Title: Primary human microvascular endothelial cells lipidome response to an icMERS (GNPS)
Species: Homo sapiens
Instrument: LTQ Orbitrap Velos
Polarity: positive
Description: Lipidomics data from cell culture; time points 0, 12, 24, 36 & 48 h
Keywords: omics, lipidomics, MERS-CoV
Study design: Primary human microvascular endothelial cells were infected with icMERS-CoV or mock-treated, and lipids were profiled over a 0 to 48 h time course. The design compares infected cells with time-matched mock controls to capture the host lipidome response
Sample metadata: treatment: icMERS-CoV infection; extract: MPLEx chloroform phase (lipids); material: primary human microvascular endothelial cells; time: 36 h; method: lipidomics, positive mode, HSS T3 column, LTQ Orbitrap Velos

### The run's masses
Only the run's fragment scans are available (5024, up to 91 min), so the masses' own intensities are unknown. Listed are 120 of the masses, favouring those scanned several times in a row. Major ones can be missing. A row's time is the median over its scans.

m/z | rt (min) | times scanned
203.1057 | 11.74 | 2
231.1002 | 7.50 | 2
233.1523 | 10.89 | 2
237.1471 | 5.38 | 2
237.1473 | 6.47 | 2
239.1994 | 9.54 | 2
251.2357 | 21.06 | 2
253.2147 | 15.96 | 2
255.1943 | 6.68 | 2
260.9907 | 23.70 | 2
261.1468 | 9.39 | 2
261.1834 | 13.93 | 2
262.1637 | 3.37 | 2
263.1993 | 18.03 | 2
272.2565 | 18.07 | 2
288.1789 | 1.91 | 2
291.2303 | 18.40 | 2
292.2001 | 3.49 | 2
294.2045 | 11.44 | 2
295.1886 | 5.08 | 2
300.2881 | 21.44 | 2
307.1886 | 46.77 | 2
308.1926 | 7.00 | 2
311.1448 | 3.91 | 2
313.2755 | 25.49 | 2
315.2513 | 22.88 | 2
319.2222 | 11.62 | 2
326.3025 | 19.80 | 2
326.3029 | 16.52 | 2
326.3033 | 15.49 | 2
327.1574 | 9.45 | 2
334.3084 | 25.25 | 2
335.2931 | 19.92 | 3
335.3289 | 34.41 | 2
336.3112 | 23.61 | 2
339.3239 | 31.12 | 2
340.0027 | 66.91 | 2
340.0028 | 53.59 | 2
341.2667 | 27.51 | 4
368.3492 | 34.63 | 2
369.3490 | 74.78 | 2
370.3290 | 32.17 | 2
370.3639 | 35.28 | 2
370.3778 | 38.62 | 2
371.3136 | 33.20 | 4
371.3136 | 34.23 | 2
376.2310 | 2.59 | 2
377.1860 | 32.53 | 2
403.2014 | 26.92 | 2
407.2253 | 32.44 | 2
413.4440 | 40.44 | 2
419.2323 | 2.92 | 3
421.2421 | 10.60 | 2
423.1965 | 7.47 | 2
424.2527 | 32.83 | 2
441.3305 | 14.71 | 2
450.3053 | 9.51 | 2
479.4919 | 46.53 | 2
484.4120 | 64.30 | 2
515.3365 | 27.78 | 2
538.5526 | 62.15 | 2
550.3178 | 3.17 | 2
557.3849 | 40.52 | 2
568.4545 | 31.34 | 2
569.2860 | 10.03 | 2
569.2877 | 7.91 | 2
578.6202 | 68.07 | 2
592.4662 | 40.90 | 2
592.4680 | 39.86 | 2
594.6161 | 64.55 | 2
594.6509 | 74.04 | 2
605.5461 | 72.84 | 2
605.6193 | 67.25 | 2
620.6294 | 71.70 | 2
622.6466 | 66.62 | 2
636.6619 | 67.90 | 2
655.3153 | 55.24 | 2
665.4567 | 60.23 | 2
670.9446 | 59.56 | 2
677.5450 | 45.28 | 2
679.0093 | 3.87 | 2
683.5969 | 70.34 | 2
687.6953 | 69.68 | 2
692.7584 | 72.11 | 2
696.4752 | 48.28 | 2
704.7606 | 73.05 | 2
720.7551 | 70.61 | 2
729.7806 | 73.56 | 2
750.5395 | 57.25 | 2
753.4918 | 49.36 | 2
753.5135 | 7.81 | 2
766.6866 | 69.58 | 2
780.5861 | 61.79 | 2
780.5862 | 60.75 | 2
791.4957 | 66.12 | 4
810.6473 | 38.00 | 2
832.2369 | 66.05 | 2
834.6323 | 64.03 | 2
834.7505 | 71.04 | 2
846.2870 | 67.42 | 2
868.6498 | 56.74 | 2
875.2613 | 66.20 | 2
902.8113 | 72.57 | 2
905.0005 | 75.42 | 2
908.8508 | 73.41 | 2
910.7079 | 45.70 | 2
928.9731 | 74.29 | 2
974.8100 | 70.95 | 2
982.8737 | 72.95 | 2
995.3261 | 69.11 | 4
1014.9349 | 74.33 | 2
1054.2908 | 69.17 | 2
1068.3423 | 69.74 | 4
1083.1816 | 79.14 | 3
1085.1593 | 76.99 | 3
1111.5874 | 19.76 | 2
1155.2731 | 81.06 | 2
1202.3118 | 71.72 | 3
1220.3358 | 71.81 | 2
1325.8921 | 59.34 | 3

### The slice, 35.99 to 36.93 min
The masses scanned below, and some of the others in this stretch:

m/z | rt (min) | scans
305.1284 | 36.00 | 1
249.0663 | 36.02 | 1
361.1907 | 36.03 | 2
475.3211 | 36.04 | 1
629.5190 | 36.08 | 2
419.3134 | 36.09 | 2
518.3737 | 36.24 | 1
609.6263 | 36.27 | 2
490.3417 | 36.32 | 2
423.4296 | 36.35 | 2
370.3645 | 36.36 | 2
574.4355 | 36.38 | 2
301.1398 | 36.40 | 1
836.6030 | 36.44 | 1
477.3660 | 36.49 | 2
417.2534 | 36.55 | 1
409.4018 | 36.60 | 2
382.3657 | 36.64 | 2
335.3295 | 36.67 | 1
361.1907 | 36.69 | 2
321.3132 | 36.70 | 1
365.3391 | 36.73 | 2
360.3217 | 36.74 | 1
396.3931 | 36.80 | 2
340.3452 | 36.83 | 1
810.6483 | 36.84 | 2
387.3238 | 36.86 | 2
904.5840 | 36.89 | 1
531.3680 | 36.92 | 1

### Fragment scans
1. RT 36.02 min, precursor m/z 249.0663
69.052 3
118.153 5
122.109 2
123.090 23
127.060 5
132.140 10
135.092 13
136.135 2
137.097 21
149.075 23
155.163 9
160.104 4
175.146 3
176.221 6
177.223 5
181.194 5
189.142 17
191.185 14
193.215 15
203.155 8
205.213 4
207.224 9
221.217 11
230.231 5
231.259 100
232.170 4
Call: The ion is C13H14O3P+. A better scan would help confirm this.

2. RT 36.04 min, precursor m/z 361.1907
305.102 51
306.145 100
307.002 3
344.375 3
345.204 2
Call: Best ion formula, uncertain: C21H30O3P+. A better scan would help confirm this. Some main peaks are unassigned, so the spectrum may be mixed.

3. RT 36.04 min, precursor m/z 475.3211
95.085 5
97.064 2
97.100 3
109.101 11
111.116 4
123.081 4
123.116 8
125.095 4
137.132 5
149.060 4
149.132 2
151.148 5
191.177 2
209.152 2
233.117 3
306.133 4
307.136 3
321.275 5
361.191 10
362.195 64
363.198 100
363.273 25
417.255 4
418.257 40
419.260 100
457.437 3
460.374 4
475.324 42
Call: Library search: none. Formula: undetermined. Mass differences fit C4H8 to 419.260. Small ions: 123.116 C9H15+, 109.101 C8H13+.

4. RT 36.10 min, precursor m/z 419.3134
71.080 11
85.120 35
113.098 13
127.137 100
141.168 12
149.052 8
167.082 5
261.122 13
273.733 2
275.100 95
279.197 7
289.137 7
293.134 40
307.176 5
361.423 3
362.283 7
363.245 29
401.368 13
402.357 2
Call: Best ion formula, uncertain: C26H43O4+. A better scan would help confirm this. Some main peaks are unassigned, so the spectrum may be mixed.

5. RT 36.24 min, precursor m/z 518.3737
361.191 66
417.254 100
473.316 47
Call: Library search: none. Candidate ion formulas, none certain: C31H53NO3P+, score 0.09. Mass differences fit C2H7N to 473.316.

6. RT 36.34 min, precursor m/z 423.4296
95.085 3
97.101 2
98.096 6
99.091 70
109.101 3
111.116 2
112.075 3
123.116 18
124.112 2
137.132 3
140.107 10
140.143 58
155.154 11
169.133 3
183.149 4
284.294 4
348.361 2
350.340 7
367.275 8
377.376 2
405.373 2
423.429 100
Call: [M+H]+ of C27H54N2O; a weak lead is N-(2,2,6,6-tetramethylpiperidin-4-yl)octadecanamide, CCCCCCCCCCCCCCCCCC(=O)NC1CC(C)(C)NC(C)(C)C1 or something close to it. Confidence 0.65.
Annotated peaks: m/z 423.429 C27H55N2O+ precursor; m/z 350.340 C23H44NO+ loss of C4H11N; m/z 284.294 C18H38NO+ loss of C9H17N; m/z 183.149 C10H19N2O+; m/z 169.133 C9H17N2O+; m/z 155.154 C9H19N2+; m/z 140.143 C9H18N+; m/z 140.107 C8H14NO+; m/z 137.132 C10H17+; m/z 123.116 C9H15+; m/z 112.075 C6H10NO+; m/z 109.101 C8H13+; m/z 99.091 C5H11N2+; m/z 98.096 C6H12N+; m/z 95.085 C7H11+

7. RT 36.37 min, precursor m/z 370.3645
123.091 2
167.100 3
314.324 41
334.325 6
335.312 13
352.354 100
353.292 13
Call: Best ion formula, uncertain: C23H48NO2+. A better scan would help confirm this. Confidence 0.60.
Annotated peaks: m/z 352.354 C23H46NO+ loss of H2O

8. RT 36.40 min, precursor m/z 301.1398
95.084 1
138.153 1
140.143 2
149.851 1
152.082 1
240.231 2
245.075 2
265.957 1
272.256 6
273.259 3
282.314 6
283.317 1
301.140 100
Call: Best ion formula, uncertain: C16H22NaO4+.

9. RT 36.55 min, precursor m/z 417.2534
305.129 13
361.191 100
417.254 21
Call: Likely formula C25H37O3P ([M+H]+, ion C25H38O3P+). Confidence 0.84. Class: Benzene and substituted derivatives. A better scan would help confirm this.
Annotated peaks: m/z 417.254 C25H38O3P+ precursor; m/z 361.191 C21H30O3P+ loss of C4H8; m/z 305.129 C17H22O3P+ loss of C8H16
Structure candidates for C25H37O3P [M+H]+, most likely first: CC(C)(C)c1ccc(OP(C)(=O)Oc2ccc(C(C)(C)C)cc2C(C)(C)C)cc1 (in silico) 0.06; Cc1ccc(OP(O)Oc2ccc(C(C)(C)C)cc2C(C)(C)C)c(C(C)(C)C)c1 0.04; Cc1cc(C(C)(C)C)ccc1OP(O)Oc1ccc(C(C)(C)C)cc1C(C)(C)C 0.03; something else 0.87

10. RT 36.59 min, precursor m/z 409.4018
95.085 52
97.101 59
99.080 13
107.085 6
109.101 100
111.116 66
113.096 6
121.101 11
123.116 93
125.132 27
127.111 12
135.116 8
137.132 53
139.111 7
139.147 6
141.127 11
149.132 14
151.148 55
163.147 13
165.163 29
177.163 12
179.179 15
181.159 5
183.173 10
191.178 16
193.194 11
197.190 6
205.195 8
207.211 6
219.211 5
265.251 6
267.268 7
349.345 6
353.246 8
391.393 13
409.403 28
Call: Likely formula C27H52O2 ([M+H]+, ion C27H53O2+). Confidence 0.94.
Annotated peaks: m/z 409.403 C27H53O2+ precursor; m/z 391.393 C27H51O+ loss of H2O; m/z 349.345 C24H45O+ loss of C3H8O; m/z 267.268 C18H35O+ loss of C9H18O; m/z 265.251 C18H33O+ loss of C9H20O; m/z 197.190 C13H25O+; m/z 193.194 C14H25+; m/z 191.178 C14H23+; m/z 183.173 C12H23O+; m/z 179.179 C13H23+; m/z 177.163 C13H21+; m/z 165.163 C12H21+; m/z 163.147 C12H19+; m/z 151.148 C11H19+; m/z 149.132 C11H17+; m/z 141.127 C9H17O+; m/z 139.147 C10H19+; m/z 139.111 C9H15O+; m/z 137.132 C10H17+; m/z 135.116 C10H15+; m/z 127.111 C8H15O+; m/z 125.132 C9H17+; m/z 123.116 C9H15+; m/z 121.101 C9H13+; m/z 113.096 C7H13O+; m/z 111.116 C8H15+; m/z 109.101 C8H13+; m/z 107.085 C8H11+; m/z 99.080 C6H11O+; m/z 97.101 C7H13+; m/z 95.085 C7H11+

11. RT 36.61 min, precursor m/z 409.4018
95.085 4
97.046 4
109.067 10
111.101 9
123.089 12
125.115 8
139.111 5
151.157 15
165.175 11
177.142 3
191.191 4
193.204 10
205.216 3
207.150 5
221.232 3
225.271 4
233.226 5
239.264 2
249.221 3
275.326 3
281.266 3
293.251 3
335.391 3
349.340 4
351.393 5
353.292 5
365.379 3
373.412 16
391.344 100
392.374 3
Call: The ion is C27H53O2+. A better scan would help confirm this. Some main peaks are unassigned, so the spectrum may be mixed.

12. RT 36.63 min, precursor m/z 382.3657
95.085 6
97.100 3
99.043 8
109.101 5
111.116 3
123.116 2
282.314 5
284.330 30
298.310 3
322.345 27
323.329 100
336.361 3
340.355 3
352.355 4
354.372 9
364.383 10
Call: Likely formula C24H47NO2 ([M+H]+, ion C24H48NO2+). Confidence 0.71.
Annotated peaks: m/z 354.372 C23H48NO+ loss of CO; m/z 352.355 C23H46NO+ loss of CH2O; m/z 323.329 C22H43O+ loss of C2H5NO; m/z 322.345 C22H44N+ loss of C2H4O2; m/z 284.330 C19H42N+ loss of C5H6O2; m/z 282.314 C19H40N+ loss of C5H8O2; m/z 109.101 C8H13+; m/z 99.043 C5H7O2+; m/z 95.085 C7H11+

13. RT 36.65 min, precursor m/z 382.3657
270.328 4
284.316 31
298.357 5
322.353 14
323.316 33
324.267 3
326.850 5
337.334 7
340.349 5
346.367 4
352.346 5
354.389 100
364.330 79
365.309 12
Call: Best ion formula, uncertain: C24H48NO2+.

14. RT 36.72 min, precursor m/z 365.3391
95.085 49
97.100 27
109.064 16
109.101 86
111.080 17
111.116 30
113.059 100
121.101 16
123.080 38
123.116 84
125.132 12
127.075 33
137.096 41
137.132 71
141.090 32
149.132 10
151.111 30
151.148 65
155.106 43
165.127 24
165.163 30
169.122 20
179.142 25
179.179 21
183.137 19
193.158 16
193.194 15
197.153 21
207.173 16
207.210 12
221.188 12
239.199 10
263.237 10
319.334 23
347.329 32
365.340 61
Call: The ion is C24H45O2+. Confidence 0.96.
Annotated peaks: m/z 365.340 C24H45O2+ precursor; m/z 347.329 C24H43O+ loss of H2O; m/z 319.334 C23H43+ loss of CH2O2; m/z 263.237 C18H31O+ loss of C6H14O; m/z 239.199 C15H27O2+ loss of C9H18; m/z 221.188 C15H25O+ loss of C9H20O; m/z 207.210 C15H27+ loss of C9H18O2; m/z 207.173 C14H23O+ loss of C10H22O; m/z 197.153 C12H21O2+ loss of C12H24; m/z 193.194 C14H25+ loss of C10H20O2; m/z 193.158 C13H21O+ loss of C11H24O; m/z 183.137 C11H19O2+ loss of C13H26; m/z 179.179 C13H23+ loss of C11H22O2; m/z 179.142 C12H19O+ loss of C12H26O; m/z 169.122 C10H17O2+ loss of C14H28; m/z 165.163 C12H21+; m/z 165.127 C11H17O+; m/z 155.106 C9H15O2+; m/z 151.148 C11H19+; m/z 151.111 C10H15O+; m/z 149.132 C11H17+; m/z 141.090 C8H13O2+; m/z 137.132 C10H17+; m/z 137.096 C9H13O+; m/z 127.075 C7H11O2+; m/z 125.132 C9H17+; m/z 123.116 C9H15+; m/z 123.080 C8H11O+; m/z 121.101 C9H13+; m/z 113.059 C6H9O2+; m/z 111.116 C8H15+; m/z 111.080 C7H11O+; m/z 109.101 C8H13+; m/z 109.064 C7H9O+; m/z 97.100 C7H13+; m/z 95.085 C7H11+

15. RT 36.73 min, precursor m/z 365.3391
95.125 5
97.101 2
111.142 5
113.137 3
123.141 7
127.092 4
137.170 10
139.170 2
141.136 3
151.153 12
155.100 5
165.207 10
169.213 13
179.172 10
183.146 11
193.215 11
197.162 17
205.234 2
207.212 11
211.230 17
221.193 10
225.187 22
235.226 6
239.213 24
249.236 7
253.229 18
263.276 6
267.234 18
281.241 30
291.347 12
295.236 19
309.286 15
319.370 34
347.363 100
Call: The ion is C24H45O2+. A better scan would help confirm this. Some main peaks are unassigned, so the spectrum may be mixed.

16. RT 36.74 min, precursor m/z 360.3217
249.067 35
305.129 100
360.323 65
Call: The ion is C22H43NNaO+. Another ion of the same compound would help confirm this. Some main peaks are unassigned, so the spectrum may be mixed.

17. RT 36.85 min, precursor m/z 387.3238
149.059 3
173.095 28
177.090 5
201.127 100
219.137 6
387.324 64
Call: Best ion formula, uncertain: C26H43O2+. Confidence 0.64.
Annotated peaks: m/z 387.324 C26H43O2+ precursor; m/z 219.137 C14H19O2+ loss of C12H24; m/z 201.127 C14H17O+ loss of C12H26O; m/z 177.090 C11H13O2+; m/z 173.095 C12H13O+

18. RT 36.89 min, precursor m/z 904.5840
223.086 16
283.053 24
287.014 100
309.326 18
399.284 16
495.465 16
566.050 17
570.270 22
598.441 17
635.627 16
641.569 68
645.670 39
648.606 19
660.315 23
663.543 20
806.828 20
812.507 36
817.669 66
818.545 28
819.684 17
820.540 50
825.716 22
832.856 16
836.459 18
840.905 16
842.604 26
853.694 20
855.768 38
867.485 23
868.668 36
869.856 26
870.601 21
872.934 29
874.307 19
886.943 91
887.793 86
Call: Best ion formula, uncertain: C45H88NNaO13P+. Another ion of the same compound would help confirm this. Some main peaks are unassigned, so the spectrum may be mixed.

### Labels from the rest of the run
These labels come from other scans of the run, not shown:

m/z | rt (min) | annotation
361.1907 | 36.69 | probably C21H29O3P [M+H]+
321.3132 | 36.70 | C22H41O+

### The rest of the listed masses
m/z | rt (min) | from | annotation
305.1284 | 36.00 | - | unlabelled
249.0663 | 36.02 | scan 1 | probably C13H14O3P+
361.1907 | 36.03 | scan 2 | tentatively C21H30O3P+ (the spectrum may be mixed)
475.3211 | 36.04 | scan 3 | unlabelled
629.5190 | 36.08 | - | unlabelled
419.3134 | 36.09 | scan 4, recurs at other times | tentatively C26H43O4+ (the spectrum may be mixed) (perhaps background, or a peak's tail)
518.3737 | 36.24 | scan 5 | unlabelled
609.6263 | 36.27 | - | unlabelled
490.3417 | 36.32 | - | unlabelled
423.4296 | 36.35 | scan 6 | tentatively N-(2,2,6,6-tetramethylpiperidin-4-yl)octadecanamide or an isomer, C27H54N2O [M+H]+, usually a lab contaminant
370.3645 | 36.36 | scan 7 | tentatively C23H48NO2+
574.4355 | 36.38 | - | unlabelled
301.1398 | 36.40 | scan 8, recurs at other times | tentatively C16H22NaO4+ (perhaps background, or a peak's tail)
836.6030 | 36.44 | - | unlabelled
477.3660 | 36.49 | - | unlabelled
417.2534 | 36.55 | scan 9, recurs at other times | probably C25H37O3P [M+H]+ (perhaps background, or a peak's tail)
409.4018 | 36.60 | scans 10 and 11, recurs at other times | probably C27H52O2 [M+H]+ (perhaps background, or a peak's tail)
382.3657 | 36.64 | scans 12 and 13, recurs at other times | probably C24H47NO2 [M+H]+ (perhaps background, or a peak's tail)
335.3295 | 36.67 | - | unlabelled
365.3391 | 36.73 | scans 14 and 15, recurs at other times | C24H45O2+ (perhaps background, or a peak's tail)
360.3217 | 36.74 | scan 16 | probably C22H43NNaO+ (the spectrum may be mixed)
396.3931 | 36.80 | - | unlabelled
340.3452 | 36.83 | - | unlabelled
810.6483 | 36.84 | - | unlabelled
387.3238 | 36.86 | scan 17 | tentatively C26H43O2+
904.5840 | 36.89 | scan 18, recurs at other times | tentatively C45H88NNaO13P+ (the spectrum may be mixed) (perhaps background, or a peak's tail)
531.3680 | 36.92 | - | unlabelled